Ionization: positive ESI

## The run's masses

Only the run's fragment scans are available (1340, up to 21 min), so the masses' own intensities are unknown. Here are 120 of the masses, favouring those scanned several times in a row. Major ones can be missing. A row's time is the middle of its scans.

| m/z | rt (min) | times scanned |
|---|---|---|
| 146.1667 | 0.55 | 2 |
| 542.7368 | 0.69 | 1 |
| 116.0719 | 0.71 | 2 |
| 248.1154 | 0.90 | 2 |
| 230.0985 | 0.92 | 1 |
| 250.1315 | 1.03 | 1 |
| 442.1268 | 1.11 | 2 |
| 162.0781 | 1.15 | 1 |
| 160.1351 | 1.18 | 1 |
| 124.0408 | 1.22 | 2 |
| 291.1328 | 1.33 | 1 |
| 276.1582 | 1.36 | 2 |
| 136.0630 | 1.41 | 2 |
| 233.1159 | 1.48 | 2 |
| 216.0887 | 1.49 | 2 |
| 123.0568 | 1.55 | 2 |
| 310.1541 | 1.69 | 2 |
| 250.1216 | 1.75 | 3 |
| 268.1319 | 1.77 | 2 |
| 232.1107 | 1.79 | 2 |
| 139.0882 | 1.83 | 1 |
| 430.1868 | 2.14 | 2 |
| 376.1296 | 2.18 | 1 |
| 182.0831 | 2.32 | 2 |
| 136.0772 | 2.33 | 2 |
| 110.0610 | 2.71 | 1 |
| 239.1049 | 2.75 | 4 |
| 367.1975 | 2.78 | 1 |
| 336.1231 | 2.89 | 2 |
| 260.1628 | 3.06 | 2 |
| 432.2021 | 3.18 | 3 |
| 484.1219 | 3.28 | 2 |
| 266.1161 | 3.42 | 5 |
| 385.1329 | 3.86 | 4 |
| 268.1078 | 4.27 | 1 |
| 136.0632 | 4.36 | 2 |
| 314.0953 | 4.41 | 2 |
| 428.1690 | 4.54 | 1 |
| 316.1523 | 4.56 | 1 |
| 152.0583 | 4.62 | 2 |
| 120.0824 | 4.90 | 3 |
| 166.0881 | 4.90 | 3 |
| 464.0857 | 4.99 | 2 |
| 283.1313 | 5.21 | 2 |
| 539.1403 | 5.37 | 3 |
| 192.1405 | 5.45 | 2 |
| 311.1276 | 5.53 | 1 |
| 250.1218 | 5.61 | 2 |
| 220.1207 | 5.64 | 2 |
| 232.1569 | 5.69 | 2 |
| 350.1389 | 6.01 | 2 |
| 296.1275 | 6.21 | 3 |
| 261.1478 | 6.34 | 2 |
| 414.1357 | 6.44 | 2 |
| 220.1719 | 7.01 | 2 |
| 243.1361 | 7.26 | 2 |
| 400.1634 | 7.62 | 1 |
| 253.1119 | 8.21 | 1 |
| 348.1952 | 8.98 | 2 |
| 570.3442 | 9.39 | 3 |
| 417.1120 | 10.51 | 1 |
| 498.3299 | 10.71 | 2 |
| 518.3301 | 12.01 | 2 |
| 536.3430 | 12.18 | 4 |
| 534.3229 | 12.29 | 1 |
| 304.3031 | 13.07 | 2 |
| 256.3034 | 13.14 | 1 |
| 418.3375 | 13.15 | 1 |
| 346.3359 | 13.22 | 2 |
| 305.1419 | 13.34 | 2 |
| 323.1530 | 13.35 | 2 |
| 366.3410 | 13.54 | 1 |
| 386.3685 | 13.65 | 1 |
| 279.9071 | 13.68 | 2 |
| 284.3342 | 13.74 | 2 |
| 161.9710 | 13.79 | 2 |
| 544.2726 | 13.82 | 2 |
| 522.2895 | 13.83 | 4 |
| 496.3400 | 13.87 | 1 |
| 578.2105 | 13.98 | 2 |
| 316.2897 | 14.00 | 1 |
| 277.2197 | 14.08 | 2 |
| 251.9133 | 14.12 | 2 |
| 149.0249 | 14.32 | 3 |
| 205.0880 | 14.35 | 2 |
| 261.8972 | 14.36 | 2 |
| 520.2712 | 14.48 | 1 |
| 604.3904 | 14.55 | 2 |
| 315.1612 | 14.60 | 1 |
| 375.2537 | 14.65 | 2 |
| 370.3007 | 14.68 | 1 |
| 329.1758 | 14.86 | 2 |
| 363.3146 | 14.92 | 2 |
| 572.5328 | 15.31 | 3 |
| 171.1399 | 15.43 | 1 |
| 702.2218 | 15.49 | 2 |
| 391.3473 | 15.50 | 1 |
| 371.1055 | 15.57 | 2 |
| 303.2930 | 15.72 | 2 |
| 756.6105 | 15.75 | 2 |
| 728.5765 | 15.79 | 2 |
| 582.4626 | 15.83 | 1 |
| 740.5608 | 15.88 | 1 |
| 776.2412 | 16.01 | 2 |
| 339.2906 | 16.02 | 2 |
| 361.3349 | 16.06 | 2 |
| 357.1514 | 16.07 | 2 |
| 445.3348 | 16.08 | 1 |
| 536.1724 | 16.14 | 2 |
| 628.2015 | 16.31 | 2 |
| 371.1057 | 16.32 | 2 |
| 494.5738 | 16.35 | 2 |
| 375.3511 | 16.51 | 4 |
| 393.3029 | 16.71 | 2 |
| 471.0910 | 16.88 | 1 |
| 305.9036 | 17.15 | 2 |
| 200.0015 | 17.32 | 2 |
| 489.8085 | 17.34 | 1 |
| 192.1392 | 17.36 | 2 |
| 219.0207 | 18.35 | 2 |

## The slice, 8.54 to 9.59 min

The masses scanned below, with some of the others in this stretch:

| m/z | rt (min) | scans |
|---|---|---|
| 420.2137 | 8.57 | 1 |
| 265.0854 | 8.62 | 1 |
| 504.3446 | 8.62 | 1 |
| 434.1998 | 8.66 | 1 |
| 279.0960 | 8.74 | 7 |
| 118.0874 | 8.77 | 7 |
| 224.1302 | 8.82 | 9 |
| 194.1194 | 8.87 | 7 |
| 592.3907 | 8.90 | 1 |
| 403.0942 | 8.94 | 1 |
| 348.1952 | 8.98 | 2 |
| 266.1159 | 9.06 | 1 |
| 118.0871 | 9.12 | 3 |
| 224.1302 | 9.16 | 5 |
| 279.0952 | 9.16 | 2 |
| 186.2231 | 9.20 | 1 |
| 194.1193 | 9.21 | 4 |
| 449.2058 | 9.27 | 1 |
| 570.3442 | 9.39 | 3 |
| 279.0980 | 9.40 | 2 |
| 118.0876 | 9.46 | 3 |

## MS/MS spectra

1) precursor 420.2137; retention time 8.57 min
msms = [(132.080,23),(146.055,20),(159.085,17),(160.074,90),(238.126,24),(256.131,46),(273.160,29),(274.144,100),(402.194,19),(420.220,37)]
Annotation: No confident match or formula.

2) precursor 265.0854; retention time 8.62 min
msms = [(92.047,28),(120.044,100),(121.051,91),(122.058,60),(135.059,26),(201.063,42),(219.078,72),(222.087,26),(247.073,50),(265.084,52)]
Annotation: Tentative formulas, best first: C12H13N2O5+, score 0.72. Top candidate: [M+H]+ of C12H12N2O5. Under C12H13N2O5+: assigned product ions: 247.073 C12H11N2O4+, 219.078 C11H11N2O3+, 121.051 C4H9O4+, 120.044 C7H6NO+. Precursor loses H2O to 247.073, CH2O2 to 219.078.

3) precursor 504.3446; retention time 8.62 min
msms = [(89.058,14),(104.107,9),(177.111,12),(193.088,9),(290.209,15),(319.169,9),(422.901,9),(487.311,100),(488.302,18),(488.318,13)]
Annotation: Precursor loses NH3 to 487.311. Low-mass fragments fit 104.107 C5H14NO+, 89.058 C4H9O2+.

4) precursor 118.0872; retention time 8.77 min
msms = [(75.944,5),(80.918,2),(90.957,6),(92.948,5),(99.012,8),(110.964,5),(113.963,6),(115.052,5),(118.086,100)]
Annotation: Tentative composition C5H12NO2+.

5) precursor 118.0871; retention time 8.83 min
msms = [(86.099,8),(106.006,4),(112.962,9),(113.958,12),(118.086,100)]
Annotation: Tentative composition C5H12NO2+.

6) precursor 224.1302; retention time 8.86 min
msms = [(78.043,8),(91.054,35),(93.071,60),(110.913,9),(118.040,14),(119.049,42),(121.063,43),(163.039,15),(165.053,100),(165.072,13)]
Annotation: Composition C12H18NO3+; not identified further.
Annotated peaks:
- m/z 91.054 C7H7+
- m/z 93.071 C7H9+
- m/z 119.049 C8H7O+
- m/z 121.063 C8H9O+

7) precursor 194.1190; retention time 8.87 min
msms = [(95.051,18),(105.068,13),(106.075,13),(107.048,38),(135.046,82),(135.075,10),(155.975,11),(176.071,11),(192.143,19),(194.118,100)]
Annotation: Composition C11H16NO2+; not identified further.

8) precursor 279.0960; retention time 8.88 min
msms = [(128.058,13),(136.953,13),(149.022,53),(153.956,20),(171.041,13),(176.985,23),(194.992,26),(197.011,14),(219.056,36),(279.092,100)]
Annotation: No confident match or formula.

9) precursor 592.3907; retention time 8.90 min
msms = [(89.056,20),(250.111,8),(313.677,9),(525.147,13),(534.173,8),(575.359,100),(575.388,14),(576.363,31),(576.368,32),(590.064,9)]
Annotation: Precursor loses NH3 to 575.359.

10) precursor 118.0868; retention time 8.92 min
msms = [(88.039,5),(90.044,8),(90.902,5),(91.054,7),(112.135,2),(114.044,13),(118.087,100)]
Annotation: Tentative composition C5H12NO2+.

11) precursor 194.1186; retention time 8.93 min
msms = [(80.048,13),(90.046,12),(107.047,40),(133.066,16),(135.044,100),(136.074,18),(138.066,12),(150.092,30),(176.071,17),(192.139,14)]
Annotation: Likely formula C11H15NO2 ([M+H]+, ion C11H16NO2+).
Annotated peaks:
- m/z 80.048 C5H6N+
- m/z 133.066 C9H9O+ loss of C2H7NO
- m/z 135.044 C8H7O2+ loss of C3H9N
- m/z 136.074 C8H10NO+ loss of C3H6O
- m/z 150.092 C9H12NO+ loss of C2H4O

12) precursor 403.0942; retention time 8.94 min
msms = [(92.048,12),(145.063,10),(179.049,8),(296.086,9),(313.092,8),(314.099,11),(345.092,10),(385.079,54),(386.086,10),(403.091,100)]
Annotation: Tentative formulas, best first: C15H20N2O9P+, score 0.09. Precursor loses H2O to 385.079.

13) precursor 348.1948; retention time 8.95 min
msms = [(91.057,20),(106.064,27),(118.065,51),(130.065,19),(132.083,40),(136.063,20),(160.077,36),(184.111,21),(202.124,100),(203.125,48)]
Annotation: No annotation.

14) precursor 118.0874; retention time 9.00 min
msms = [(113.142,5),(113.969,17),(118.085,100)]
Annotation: Tentative composition C5H12NO2+. This scan alone may not settle the call.

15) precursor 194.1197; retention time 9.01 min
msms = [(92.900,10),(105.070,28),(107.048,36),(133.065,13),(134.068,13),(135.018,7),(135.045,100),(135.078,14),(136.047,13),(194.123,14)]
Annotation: Composition C11H16NO2+; not identified further.
Annotated peaks:
- m/z 105.070 C8H9+ loss of C3H7NO2
- m/z 107.048 C7H7O+ loss of C4H9NO
- m/z 133.065 C9H9O+ loss of C2H7NO
- m/z 135.045 C8H7O2+ loss of C3H9N

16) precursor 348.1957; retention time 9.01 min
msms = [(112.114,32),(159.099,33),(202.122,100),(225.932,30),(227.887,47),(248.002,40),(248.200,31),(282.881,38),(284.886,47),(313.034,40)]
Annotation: Low-mass fragments fit 112.114 C7H14N+.

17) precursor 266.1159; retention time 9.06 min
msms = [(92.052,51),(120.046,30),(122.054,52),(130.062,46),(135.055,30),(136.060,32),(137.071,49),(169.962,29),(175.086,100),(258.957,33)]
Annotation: Precursor loses C5H7NO3 to 137.071.

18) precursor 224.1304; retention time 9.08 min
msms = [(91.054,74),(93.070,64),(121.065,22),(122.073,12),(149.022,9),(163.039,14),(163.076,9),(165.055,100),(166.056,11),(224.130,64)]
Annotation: Composition C12H18NO3+; not identified further.
Annotated peaks:
- m/z 91.054 C7H7+
- m/z 93.070 C7H9+
- m/z 121.065 C8H9O+
- m/z 163.076 C10H11O2+ loss of C2H7NO
- m/z 165.055 C9H9O3+ loss of C3H9N
- m/z 224.130 C12H18NO3+ precursor

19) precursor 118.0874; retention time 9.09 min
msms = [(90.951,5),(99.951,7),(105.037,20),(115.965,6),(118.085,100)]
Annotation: Tentative composition C5H12NO2+.

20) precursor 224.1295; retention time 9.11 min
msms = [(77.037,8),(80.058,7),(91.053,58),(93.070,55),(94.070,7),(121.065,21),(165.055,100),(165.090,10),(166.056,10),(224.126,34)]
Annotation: Composition C12H18NO3+; not identified further.
Annotated peaks:
- m/z 91.053 C7H7+
- m/z 93.070 C7H9+
- m/z 121.065 C8H9O+
- m/z 165.055 C9H9O3+ loss of C3H9N
- m/z 165.090 C10H13O2+ loss of C2H5NO
- m/z 224.126 C12H18NO3+ precursor

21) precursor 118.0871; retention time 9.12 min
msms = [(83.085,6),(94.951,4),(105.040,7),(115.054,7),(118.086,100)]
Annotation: Tentative composition C5H12NO2+.

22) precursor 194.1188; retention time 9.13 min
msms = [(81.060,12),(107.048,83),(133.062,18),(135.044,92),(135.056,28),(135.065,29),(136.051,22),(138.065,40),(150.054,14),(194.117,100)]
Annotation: Likely formula C11H15NO2 ([M+H]+, ion C11H16NO2+).

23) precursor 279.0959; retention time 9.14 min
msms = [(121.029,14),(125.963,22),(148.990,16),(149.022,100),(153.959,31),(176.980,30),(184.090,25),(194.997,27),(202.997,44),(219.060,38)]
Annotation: Unknown.

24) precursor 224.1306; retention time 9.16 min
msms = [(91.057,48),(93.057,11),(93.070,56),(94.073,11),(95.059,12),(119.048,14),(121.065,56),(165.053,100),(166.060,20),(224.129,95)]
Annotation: Composition C12H18NO3+; not identified further. This scan alone may not settle the call.
Annotated peaks:
- m/z 93.070 C7H9+
- m/z 119.048 C8H7O+
- m/z 121.065 C8H9O+
- m/z 165.053 C9H9O3+ loss of C3H9N
- m/z 224.129 C12H18NO3+ precursor

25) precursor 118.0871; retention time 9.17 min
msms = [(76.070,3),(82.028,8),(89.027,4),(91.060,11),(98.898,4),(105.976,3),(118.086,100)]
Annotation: Tentative composition C5H12NO2+.

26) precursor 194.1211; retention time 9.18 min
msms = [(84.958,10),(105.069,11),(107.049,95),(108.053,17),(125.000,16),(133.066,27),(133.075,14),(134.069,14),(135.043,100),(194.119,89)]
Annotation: Tentative composition C11H16NO2+.
Annotated peaks:
- m/z 105.069 C8H9+ loss of C3H7NO2
- m/z 107.049 C7H7O+ loss of C4H9NO
- m/z 133.066 C9H9O+ loss of C2H7NO
- m/z 135.043 C8H7O2+ loss of C3H9N
- m/z 194.119 C11H16NO2+ precursor

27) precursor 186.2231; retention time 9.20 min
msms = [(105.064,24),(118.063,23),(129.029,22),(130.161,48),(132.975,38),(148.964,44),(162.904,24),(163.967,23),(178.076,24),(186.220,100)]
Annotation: Tentative composition C12H28N+. Some main peaks are unassigned, so the spectrum may be mixed.

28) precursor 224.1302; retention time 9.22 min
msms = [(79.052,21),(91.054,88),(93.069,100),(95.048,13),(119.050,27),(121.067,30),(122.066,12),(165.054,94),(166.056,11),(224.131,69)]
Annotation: Composition C12H18NO3+; not identified further.
Annotated peaks:
- m/z 91.054 C7H7+
- m/z 93.069 C7H9+
- m/z 95.048 C6H7O+
- m/z 119.050 C8H7O+
- m/z 165.054 C9H9O3+ loss of C3H9N
- m/z 224.131 C12H18NO3+ precursor

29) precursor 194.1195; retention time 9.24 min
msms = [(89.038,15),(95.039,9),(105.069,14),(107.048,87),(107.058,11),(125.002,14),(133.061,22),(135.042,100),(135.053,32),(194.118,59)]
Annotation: Composition C11H16NO2+; not identified further. Some main peaks are unassigned, so the spectrum may be mixed.

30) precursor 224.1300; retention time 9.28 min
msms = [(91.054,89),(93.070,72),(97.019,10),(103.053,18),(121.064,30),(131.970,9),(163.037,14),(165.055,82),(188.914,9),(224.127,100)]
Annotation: Composition C12H18NO3+; not identified further.
Annotated peaks:
- m/z 91.054 C7H7+
- m/z 93.070 C7H9+
- m/z 103.053 C8H7+
- m/z 121.064 C8H9O+
- m/z 165.055 C9H9O3+ loss of C3H9N
- m/z 224.127 C12H18NO3+ precursor

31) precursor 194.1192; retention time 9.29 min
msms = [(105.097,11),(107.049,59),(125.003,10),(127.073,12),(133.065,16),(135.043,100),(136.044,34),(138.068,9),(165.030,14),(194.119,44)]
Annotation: Composition C11H16NO2+; not identified further.
Annotated peaks:
- m/z 107.049 C7H7O+ loss of C4H9NO
- m/z 133.065 C9H9O+ loss of C2H7NO
- m/z 135.043 C8H7O2+ loss of C3H9N
- m/z 194.119 C11H16NO2+ precursor

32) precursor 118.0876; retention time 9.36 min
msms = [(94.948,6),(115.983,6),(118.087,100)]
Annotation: Tentative composition C5H12NO2+. This scan alone may not settle the call.

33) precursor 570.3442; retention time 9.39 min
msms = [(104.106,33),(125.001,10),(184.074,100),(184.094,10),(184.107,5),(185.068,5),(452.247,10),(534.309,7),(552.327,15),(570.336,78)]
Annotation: Precursor loses H2O to 552.327. Low-mass fragments fit 104.106 C5H14NO+.

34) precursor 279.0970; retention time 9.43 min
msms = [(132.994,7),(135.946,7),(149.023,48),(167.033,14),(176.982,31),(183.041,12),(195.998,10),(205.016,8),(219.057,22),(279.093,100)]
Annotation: No annotation.

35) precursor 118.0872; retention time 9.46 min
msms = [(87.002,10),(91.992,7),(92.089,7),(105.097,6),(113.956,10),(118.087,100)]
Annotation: Tentative composition C5H12NO2+.

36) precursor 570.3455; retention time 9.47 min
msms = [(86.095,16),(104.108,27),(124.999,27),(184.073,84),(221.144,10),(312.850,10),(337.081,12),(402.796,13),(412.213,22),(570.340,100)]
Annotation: Low-mass fragments fit 104.108 C5H14NO+, 86.095 C5H12N+.

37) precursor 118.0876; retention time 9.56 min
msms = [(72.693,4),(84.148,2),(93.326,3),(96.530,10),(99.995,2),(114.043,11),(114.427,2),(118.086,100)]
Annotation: Tentative composition C5H12NO2+. This scan alone may not settle the call.

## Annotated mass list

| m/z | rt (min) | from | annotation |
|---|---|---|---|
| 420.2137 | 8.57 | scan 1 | no label |
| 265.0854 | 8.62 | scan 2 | no label |
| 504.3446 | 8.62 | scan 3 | no label |
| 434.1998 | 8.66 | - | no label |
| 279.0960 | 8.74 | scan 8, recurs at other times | no label (perhaps background, or a peak's tail) |
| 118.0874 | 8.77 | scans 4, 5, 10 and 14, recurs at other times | tentatively C5H12NO2+ (perhaps background, or a peak's tail) |
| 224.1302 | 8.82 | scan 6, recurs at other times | C12H18NO3+ (perhaps background, or a peak's tail) |
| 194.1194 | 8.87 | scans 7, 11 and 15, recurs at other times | probably C11H15NO2 [M+H]+ (perhaps background, or a peak's tail) |
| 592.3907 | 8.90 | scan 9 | no label |
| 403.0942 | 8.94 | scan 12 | no label |
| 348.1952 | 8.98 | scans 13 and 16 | no label |
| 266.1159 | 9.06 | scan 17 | no label |
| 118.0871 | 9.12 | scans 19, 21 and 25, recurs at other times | tentatively C5H12NO2+ (perhaps background, or a peak's tail) |
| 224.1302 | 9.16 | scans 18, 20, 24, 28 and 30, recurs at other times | C12H18NO3+ (perhaps background, or a peak's tail) |
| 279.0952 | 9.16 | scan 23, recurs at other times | no label (perhaps background, or a peak's tail) |
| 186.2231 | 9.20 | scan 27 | tentatively C12H28N+ (the spectrum may be mixed) |
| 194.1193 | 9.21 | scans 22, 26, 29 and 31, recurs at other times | probably C11H15NO2 [M+H]+ (perhaps background, or a peak's tail) |
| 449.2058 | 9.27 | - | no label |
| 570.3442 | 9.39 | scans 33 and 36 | no label |
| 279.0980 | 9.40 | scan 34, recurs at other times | no label (perhaps background, or a peak's tail) |
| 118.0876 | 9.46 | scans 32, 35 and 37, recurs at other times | tentatively C5H12NO2+ (perhaps background, or a peak's tail) |